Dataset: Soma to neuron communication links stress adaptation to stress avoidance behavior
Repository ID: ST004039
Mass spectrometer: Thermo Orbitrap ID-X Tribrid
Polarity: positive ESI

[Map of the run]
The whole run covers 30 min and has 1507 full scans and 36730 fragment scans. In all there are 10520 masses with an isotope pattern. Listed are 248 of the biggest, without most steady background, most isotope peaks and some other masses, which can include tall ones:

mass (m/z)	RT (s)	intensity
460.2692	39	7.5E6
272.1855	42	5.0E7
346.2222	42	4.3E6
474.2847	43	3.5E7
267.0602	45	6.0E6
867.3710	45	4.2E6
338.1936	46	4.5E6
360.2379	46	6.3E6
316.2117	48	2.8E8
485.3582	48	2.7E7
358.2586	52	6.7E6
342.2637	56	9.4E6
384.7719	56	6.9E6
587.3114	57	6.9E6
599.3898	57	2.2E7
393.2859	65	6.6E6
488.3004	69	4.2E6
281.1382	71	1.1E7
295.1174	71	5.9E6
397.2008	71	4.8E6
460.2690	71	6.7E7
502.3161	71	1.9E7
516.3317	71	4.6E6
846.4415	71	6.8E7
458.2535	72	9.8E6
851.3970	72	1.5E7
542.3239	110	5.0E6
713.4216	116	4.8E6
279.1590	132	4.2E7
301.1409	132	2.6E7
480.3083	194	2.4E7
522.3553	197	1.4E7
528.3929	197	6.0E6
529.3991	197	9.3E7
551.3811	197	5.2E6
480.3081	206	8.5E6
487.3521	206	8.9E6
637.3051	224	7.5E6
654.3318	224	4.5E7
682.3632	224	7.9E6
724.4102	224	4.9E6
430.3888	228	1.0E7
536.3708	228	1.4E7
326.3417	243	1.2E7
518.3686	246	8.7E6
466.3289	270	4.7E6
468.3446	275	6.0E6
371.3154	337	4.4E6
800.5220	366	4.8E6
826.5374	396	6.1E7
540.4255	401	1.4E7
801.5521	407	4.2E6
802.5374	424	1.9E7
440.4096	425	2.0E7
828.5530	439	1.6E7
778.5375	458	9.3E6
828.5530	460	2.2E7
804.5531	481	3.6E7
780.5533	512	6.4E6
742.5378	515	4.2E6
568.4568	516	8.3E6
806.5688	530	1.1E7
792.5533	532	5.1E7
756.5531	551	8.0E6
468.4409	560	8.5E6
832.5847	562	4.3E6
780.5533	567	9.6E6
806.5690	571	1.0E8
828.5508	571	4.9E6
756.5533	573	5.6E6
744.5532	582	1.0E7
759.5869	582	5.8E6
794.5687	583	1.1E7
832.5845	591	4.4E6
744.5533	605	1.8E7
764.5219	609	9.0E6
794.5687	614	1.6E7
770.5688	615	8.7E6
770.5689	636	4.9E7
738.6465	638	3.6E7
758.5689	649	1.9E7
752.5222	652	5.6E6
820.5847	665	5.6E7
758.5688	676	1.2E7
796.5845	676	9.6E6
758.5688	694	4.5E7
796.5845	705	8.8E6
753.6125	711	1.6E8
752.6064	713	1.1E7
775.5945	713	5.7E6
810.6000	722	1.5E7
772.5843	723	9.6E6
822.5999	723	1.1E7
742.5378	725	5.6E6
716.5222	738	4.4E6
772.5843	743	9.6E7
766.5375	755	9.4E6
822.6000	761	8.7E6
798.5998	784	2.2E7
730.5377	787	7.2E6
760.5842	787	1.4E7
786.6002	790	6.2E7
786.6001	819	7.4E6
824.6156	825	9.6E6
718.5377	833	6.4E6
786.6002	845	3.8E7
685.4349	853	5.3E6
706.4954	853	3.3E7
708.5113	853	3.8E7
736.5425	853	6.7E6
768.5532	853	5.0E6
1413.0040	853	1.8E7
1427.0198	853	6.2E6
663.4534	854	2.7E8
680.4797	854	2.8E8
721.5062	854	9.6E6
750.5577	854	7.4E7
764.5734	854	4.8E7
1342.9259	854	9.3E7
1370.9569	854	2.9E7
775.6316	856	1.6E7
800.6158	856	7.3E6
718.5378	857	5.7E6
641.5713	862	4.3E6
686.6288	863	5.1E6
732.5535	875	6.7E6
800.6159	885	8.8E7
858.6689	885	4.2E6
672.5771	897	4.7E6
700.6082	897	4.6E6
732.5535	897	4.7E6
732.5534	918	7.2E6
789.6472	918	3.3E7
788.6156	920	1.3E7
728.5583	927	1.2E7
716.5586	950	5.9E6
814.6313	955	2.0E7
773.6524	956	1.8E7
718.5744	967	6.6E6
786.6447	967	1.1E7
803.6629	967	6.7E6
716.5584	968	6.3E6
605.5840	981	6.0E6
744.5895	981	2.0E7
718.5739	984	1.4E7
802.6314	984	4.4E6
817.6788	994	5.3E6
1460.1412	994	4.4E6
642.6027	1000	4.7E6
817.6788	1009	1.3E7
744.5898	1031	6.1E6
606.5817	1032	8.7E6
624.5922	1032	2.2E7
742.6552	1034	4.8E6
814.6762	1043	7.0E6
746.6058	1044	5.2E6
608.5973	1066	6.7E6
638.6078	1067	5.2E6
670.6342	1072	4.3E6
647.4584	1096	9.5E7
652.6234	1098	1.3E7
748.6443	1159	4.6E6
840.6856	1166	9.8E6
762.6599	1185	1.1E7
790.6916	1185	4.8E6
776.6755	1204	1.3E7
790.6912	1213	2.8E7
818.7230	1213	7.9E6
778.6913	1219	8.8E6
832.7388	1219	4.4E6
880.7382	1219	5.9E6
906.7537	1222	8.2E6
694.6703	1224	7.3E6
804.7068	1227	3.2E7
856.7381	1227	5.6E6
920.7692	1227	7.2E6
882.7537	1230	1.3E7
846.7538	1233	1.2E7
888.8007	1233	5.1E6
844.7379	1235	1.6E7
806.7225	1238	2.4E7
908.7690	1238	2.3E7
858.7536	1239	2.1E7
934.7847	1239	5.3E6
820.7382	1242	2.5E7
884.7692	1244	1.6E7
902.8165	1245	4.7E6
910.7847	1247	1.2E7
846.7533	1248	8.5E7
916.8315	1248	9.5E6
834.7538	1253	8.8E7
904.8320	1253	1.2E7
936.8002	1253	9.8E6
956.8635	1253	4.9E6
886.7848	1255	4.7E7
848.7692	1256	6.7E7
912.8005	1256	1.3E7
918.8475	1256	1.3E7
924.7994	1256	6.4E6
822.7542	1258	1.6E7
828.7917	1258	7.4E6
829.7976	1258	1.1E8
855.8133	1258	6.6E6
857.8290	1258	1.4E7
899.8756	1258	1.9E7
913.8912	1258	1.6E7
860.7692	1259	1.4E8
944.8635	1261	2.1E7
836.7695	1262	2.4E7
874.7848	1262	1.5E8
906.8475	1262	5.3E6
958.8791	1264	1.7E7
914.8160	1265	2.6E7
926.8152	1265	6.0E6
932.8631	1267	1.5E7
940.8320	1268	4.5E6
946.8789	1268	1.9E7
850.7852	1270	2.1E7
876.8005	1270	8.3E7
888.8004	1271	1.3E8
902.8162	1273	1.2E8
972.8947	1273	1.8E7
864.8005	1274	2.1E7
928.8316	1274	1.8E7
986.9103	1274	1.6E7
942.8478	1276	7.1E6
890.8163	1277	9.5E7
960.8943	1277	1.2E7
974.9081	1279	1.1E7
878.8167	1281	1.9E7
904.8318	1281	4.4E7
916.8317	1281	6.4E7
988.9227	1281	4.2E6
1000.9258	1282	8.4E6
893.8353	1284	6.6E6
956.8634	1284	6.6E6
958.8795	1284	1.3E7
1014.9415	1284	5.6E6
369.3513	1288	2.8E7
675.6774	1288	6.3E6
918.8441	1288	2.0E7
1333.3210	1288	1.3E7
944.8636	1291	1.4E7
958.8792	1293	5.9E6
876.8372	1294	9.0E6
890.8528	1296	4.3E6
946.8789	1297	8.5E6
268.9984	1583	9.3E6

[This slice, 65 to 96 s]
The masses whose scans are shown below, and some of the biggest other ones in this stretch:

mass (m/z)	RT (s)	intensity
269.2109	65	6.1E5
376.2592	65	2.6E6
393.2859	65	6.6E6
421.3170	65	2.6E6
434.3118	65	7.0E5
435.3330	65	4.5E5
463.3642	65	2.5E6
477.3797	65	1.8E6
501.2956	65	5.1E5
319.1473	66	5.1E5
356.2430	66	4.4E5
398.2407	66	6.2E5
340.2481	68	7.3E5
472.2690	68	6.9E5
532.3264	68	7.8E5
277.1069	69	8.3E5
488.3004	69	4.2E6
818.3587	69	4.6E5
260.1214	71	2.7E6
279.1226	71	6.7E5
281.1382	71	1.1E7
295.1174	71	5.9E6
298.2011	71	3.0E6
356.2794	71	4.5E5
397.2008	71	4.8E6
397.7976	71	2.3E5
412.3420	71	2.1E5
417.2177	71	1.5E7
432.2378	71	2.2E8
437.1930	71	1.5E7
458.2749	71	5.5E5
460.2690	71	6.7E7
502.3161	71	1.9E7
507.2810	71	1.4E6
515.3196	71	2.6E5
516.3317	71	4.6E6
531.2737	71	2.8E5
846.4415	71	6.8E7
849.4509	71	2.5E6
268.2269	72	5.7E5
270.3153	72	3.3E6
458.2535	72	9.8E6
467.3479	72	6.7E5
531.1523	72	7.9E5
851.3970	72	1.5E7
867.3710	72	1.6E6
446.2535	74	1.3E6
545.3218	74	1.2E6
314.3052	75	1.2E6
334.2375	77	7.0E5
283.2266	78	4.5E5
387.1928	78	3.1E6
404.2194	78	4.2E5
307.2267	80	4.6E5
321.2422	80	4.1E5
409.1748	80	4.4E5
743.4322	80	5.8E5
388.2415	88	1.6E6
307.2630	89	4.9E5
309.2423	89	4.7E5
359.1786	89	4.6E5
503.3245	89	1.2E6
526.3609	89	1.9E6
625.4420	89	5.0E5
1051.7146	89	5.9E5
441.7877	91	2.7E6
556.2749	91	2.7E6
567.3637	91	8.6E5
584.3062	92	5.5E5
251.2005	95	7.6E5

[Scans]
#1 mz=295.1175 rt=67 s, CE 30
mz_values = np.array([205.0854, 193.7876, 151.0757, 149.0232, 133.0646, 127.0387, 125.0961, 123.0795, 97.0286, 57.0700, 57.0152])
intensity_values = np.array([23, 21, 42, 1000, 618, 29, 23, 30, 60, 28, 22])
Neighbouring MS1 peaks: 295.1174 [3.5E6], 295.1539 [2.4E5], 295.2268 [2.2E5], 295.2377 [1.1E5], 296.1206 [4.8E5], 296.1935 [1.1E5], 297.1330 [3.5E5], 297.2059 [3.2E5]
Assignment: Ion formula C15H19O6+; adduct and structure open.

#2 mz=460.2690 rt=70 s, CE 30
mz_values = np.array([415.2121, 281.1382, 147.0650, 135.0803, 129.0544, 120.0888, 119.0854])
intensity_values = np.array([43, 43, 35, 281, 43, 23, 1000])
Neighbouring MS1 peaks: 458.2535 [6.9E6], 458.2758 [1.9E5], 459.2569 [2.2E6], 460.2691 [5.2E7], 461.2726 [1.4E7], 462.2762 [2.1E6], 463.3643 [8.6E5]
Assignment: The ion is best explained as C26H38NO6+.

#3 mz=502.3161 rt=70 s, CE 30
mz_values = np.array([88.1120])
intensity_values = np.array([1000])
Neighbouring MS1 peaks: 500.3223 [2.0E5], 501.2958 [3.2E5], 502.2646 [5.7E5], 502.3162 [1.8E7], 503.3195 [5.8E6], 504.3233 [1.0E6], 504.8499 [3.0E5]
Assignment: Level 4: C29H44NO6+.

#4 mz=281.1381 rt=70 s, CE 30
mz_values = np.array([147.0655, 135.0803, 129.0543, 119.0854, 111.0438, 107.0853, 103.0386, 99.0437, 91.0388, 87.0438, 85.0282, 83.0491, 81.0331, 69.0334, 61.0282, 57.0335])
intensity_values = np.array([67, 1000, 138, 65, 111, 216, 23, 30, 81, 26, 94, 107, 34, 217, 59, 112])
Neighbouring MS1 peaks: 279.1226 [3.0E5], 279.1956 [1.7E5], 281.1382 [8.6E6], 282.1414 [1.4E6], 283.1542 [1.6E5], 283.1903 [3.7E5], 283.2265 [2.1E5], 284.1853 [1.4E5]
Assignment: Ion formula C15H21O5+; adduct and structure open.
Structure candidates for C15H22O6 [M+H-H2O]+, most likely first:
Cc1ccc(C2OC(CO)C(O)C(C(O)CO)O2)cc1C: 0.27
Cc1ccc(C2OCC(O)C(C(O)C(O)CO)O2)cc1C: 0.09
Cc1ccc(C2OCC(O)C(C(O)C(O)CO)O2)c(C)c1: 0.07
other: 0.57

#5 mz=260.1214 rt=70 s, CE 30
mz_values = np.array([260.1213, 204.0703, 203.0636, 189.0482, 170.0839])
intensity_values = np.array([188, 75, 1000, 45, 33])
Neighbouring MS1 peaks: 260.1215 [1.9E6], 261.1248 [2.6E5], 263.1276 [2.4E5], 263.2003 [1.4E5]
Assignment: The ion is best explained as C14H18N3S+.

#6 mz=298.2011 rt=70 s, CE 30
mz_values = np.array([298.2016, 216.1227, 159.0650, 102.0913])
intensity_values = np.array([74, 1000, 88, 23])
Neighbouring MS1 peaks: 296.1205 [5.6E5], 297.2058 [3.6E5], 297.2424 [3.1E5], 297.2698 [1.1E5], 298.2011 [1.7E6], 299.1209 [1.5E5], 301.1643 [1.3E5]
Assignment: Ion formula C16H28NO4+; adduct and structure open.

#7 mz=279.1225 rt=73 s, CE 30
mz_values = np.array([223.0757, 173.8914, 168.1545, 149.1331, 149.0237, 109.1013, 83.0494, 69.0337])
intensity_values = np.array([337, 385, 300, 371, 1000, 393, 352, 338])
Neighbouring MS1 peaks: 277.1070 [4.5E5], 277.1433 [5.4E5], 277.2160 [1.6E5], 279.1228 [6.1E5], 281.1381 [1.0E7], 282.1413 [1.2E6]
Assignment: Best ion formula, uncertain: C15H19O5+.
Structure candidates for C15H18O5 [M+H]+, most likely first:
CC(CC(=O)O)CC(=O)c1ccc2c(c1)OCCCO2: 0.10
other: 0.90

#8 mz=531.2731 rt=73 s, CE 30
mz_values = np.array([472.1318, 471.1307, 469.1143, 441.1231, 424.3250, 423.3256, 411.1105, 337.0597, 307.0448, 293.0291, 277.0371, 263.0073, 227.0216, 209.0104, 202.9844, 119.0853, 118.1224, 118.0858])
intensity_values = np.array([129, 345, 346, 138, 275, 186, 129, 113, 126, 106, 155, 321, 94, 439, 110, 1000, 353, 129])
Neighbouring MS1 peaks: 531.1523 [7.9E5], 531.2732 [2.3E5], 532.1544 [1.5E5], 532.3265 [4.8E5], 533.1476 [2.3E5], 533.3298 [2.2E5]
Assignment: By mass alone: 119.0853 C9H11+, 118.1224 C6H16NO+, 118.0858 C5H12NO2+. No formula scored well. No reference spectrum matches. The spectrum may be mixed.

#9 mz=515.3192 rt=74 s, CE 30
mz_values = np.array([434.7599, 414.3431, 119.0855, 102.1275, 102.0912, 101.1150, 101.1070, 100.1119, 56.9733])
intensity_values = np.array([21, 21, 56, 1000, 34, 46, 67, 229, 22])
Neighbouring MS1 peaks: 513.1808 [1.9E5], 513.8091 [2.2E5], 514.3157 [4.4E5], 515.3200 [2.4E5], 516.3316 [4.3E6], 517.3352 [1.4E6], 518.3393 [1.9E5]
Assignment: Best ion formula, uncertain: C30H44NO6+. What was isolated is the M+1 isotope of that ion.

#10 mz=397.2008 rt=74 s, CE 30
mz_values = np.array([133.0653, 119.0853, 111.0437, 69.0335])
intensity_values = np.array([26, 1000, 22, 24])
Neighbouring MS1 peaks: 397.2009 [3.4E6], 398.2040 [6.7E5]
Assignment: Ion formula C24H29O5+; adduct and structure open.
Structure candidates for C24H30O6 [M+H-H2O]+, most likely first:
Dimethyldibenzylidene sorbitol, Cc1ccc(C2OC3COC(c4ccc(C)c(C)c4)OC3C(C(O)CO)O2)cc1C: 0.21
Cc1ccc(C)c(C2OC3COC(c4cc(C)ccc4C)OC3C(C(O)CO)O2)c1: 0.07
other: 0.72

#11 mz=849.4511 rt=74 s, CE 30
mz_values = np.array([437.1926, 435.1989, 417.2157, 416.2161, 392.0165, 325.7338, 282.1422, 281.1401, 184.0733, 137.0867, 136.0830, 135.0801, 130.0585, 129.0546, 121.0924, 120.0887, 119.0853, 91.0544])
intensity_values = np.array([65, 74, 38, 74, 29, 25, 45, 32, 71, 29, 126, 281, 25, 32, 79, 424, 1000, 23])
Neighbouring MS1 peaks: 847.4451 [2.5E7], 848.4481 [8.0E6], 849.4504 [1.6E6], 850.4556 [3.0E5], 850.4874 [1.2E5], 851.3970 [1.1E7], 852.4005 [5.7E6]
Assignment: By mass alone: 135.0801 C9H11O+, 119.0853 C9H11+. No formula scored well. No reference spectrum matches.

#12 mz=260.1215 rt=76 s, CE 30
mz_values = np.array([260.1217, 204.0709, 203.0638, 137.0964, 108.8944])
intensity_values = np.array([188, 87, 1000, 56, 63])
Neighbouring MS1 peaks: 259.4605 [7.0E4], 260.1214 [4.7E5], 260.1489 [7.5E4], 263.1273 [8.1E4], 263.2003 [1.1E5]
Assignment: Best ion formula, uncertain: C14H18N3S+.

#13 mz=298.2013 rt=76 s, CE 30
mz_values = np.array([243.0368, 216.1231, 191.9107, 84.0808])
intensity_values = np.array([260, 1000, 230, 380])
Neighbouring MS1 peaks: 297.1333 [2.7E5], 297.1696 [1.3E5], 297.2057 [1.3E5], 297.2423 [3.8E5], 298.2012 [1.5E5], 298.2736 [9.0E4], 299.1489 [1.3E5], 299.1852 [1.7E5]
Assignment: Ion C16H28NO4+, likely [M+H]+ of C16H27NO4; structure open. The spectrum may be mixed.

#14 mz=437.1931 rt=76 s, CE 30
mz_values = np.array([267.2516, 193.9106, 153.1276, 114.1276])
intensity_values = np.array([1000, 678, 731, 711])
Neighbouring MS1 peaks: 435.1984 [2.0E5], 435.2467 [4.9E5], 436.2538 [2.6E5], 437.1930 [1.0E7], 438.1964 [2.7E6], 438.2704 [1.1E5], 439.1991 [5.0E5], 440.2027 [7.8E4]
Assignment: Best ion formula, uncertain: C24H30NaO6+. A better scan would help confirm this. Some main peaks are unassigned, so the spectrum may be mixed.

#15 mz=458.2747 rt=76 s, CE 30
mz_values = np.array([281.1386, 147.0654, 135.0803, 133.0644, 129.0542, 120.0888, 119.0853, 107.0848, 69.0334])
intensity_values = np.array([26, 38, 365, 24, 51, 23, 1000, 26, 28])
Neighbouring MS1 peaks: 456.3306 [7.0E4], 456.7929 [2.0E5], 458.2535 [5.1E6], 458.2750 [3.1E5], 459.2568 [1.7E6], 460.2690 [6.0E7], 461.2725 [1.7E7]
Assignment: By mass alone: 135.0803 C9H11O+, 129.0542 C6H9O3+, 119.0853 C9H11+. Tentative formulas, best first: C23H40NO8+ 0.90. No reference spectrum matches. The spectrum may be mixed.

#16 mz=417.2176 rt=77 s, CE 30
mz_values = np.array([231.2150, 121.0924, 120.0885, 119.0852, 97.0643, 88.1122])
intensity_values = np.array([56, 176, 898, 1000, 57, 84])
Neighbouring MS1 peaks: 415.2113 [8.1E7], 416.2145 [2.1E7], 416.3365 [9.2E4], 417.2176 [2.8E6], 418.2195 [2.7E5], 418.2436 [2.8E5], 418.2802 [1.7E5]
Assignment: By mass alone: 119.0852 C9H11+, 97.0643 C6H9O+, 88.1122 C5H14N+. No formula scored well. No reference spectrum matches.

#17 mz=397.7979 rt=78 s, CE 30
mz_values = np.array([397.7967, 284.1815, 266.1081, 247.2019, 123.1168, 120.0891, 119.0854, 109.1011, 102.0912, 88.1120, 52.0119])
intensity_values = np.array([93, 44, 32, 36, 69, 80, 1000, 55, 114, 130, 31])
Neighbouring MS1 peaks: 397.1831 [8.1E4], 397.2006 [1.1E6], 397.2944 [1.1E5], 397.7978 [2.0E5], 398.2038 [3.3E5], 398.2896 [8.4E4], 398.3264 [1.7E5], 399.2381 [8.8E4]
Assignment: By mass alone: 123.1168 C9H15+, 119.0854 C9H11+, 109.1011 C8H13+, 102.0912 C5H12NO+, 88.1120 C5H14N+. No formula scored well. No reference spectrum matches. The spectrum may be mixed.

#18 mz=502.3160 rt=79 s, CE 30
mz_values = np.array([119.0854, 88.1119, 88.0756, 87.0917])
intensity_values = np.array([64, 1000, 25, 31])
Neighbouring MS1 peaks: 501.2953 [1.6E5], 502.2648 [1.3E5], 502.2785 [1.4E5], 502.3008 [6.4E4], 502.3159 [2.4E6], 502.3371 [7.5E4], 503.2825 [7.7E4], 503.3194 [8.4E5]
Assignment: By mass alone: 119.0854 C9H11+, 88.1119 C5H14N+. No formula scored well. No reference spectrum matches.

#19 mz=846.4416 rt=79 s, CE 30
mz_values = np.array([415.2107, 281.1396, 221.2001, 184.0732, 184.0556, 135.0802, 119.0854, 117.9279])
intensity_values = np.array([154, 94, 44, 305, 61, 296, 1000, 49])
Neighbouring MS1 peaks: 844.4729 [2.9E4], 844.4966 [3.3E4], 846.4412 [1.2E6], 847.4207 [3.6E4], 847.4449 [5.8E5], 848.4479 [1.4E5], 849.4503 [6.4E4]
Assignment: By mass alone: 135.0802 C9H11O+, 119.0854 C9H11+. No formula scored well. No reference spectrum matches.

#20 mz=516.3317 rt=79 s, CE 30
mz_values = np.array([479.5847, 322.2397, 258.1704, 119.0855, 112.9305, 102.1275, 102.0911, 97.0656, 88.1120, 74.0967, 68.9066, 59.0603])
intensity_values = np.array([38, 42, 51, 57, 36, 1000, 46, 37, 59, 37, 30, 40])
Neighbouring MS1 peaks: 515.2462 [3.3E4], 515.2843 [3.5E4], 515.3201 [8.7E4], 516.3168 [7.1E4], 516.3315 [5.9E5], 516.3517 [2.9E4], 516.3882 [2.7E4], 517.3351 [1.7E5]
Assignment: By mass alone: 119.0855 C9H11+, 102.1275 C6H16N+, 88.1120 C5H14N+. No formula scored well. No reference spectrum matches.

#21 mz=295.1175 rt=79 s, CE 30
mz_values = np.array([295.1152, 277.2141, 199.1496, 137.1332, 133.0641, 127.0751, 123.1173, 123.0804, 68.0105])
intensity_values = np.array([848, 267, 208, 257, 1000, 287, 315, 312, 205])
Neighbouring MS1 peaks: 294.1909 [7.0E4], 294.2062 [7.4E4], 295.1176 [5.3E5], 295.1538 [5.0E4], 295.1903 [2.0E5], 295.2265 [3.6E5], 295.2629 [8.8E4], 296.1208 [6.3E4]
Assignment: Neutral losses: C6H10O5 to 133.0641. By mass alone: 127.0751 C7H11O2+, 123.0804 C8H11O+. No formula scored well. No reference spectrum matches. The spectrum may be mixed.

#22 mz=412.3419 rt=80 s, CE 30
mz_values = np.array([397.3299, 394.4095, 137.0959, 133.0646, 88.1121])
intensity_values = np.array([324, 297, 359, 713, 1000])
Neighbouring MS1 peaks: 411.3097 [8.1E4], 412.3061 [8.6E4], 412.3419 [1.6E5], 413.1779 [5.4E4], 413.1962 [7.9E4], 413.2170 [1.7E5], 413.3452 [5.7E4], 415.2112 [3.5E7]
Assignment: Best ion formula, uncertain: C24H46NO4+. The spectrum may be mixed.

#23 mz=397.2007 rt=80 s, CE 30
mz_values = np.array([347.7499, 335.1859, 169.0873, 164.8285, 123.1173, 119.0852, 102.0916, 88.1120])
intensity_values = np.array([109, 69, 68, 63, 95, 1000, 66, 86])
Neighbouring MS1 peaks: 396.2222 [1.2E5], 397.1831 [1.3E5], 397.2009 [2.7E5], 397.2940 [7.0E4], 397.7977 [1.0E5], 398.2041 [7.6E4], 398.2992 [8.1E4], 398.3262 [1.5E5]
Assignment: Best ion formula, uncertain: C24H29O5+. The spectrum may be mixed.

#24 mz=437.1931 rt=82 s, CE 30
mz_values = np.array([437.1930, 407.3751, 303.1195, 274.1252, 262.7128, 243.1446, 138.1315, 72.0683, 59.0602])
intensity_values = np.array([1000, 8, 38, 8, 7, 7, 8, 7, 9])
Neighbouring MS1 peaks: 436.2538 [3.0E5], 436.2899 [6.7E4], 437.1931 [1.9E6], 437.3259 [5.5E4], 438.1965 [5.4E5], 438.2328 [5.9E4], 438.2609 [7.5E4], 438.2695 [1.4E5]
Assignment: Best ion formula, uncertain: C24H30NaO6+. A better scan would help confirm this.

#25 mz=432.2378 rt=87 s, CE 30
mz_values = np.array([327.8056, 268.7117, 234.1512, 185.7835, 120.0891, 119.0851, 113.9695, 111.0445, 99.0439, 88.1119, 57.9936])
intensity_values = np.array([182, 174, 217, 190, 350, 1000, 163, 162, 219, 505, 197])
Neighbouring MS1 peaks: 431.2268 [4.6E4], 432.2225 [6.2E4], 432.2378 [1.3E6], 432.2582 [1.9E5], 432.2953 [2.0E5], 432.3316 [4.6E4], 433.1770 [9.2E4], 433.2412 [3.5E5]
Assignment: Appears at about the same time as scan 14, and the two masses fit one molecule, C24H30O6, as [M+Na]+ there and [M+NH4]+ here. So this ion is probably C24H34NO6+.

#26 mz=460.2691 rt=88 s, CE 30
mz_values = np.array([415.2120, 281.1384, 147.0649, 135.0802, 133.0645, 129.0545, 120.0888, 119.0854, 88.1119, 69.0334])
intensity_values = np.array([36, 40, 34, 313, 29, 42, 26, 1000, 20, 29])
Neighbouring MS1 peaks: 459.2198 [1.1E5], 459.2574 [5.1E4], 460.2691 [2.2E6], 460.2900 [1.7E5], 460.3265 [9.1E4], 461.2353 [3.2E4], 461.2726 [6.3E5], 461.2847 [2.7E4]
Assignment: The ion is best explained as C26H38NO6+.

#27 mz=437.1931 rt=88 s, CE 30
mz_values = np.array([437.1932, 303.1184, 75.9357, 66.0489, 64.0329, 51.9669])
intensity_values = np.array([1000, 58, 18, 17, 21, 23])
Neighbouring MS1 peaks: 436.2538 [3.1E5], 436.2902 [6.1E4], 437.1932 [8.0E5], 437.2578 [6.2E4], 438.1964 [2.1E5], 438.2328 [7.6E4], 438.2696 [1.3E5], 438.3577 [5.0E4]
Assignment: Best ion formula, uncertain: C24H30NaO6+. A better scan would help confirm this.

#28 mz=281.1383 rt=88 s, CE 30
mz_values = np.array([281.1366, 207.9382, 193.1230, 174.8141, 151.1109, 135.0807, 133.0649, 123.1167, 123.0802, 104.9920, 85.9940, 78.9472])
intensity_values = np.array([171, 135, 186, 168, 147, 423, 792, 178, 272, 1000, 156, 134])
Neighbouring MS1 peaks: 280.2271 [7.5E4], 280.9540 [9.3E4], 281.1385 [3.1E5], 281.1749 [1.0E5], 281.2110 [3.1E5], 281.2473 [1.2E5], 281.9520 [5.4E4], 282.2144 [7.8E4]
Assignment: Neutral losses: C6H10O4 to 135.0807. Best ion formula, uncertain: C15H21O5+. The spectrum may be mixed.

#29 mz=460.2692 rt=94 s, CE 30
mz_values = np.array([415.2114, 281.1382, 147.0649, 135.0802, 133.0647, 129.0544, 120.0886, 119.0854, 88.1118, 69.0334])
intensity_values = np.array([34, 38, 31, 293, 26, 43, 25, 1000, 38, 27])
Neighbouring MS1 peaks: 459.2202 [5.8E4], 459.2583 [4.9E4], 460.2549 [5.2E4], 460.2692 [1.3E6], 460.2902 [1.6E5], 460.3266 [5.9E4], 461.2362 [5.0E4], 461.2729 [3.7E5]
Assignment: Best ion formula, uncertain: C26H38NO6+. A better scan would help confirm this.

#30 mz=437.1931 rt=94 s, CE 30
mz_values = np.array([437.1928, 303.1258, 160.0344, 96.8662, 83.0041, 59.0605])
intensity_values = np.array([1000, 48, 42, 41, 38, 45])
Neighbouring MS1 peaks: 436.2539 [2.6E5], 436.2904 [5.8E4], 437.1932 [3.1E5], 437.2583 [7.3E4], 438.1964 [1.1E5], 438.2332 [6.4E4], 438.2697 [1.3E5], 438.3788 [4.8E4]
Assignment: Best ion formula, uncertain: C24H30NaO6+. A better scan would help confirm this.

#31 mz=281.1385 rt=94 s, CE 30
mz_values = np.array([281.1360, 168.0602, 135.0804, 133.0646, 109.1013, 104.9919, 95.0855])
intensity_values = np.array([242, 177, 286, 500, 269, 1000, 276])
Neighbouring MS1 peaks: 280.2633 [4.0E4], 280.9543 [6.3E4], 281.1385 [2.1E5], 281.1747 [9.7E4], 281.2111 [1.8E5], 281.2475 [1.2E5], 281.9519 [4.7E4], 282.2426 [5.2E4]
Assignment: Best ion formula, uncertain: C15H21O5+. The spectrum may be mixed.

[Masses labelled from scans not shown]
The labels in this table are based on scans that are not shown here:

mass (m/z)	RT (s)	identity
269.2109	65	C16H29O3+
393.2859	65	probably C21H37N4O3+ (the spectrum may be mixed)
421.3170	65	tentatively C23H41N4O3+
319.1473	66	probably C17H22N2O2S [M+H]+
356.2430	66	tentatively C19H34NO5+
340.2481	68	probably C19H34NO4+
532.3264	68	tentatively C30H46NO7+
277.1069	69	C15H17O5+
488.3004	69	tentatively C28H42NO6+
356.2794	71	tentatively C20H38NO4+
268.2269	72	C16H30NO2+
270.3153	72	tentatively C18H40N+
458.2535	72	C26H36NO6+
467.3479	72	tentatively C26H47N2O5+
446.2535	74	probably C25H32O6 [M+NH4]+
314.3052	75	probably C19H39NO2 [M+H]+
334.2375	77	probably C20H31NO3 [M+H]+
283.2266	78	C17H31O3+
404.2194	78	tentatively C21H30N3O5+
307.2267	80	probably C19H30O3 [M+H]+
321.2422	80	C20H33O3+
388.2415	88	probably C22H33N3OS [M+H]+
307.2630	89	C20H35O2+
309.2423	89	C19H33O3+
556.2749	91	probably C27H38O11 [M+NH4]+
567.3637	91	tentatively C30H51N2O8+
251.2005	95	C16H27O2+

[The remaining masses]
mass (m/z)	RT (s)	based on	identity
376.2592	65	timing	probably [M+H]+ of the molecule that gives 393.2859 (C21H33N3O3)
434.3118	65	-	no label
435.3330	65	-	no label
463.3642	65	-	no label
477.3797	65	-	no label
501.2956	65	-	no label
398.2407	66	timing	probably [M+Na]+ of the molecule that gives 393.2859 (C21H33N3O3)
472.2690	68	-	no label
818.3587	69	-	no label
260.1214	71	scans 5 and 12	C14H18N3S+
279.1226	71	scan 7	tentatively C15H19O5+
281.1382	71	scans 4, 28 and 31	C15H21O5+
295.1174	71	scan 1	C15H19O6+
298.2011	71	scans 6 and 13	probably C16H27NO4 [M+H]+ (the spectrum may be mixed)
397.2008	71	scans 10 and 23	C24H29O5+
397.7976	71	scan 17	no label
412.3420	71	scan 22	tentatively C24H46NO4+ (the spectrum may be mixed)
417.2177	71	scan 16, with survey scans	probably an isotope peak of 415.2113
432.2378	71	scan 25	tentatively C24H34NO6+, which with 437.1930, 851.3970, 846.4415 and 867.3710 fits [M+NH4]+ of C24H30O6
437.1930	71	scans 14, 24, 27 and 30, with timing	probably [M+Na]+ of the molecule that gives 432.2378 (tentatively C24H30O6)
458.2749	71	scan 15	no label
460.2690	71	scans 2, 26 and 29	C26H38NO6+
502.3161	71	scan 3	C29H44NO6+
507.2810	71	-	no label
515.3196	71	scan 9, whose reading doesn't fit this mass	no label
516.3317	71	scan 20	no label
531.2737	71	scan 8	no label
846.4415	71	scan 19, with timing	probably [2M+NH4]+ of the molecule that gives 432.2378 (tentatively C24H30O6)
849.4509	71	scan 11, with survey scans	probably an isotope peak of 846.4415
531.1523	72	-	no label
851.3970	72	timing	probably [2M+Na]+ of the molecule that gives 432.2378 (tentatively C24H30O6)
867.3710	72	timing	probably [2M+K]+ of the molecule that gives 432.2378 (tentatively C24H30O6)
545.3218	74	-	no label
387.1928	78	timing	probably [M+H]+ of the molecule that gives 404.2194 (tentatively C21H26N2O5)
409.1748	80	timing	probably [M+Na]+ of the molecule that gives 404.2194 (tentatively C21H26N2O5)
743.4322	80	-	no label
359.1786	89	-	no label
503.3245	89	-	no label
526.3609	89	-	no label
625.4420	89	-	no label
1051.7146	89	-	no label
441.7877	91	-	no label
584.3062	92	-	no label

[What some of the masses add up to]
- At 65 s, 3 masses probably come from one molecule, C21H33N3O3: 393.2859 [M+NH4]+, 376.2592 [M+H]+ and 398.2407 [M+Na]+.
- At 71 s, 5 masses probably come from one molecule, C24H30O6: 432.2378 [M+NH4]+, 437.1930 [M+Na]+, 851.3970 [2M+Na]+, 846.4415 [2M+NH4]+ and 867.3710 [2M+K]+.
- At 78 s, 3 masses probably come from one molecule, C21H26N2O5: 404.2194 [M+NH4]+, 387.1928 [M+H]+ and 409.1748 [M+Na]+.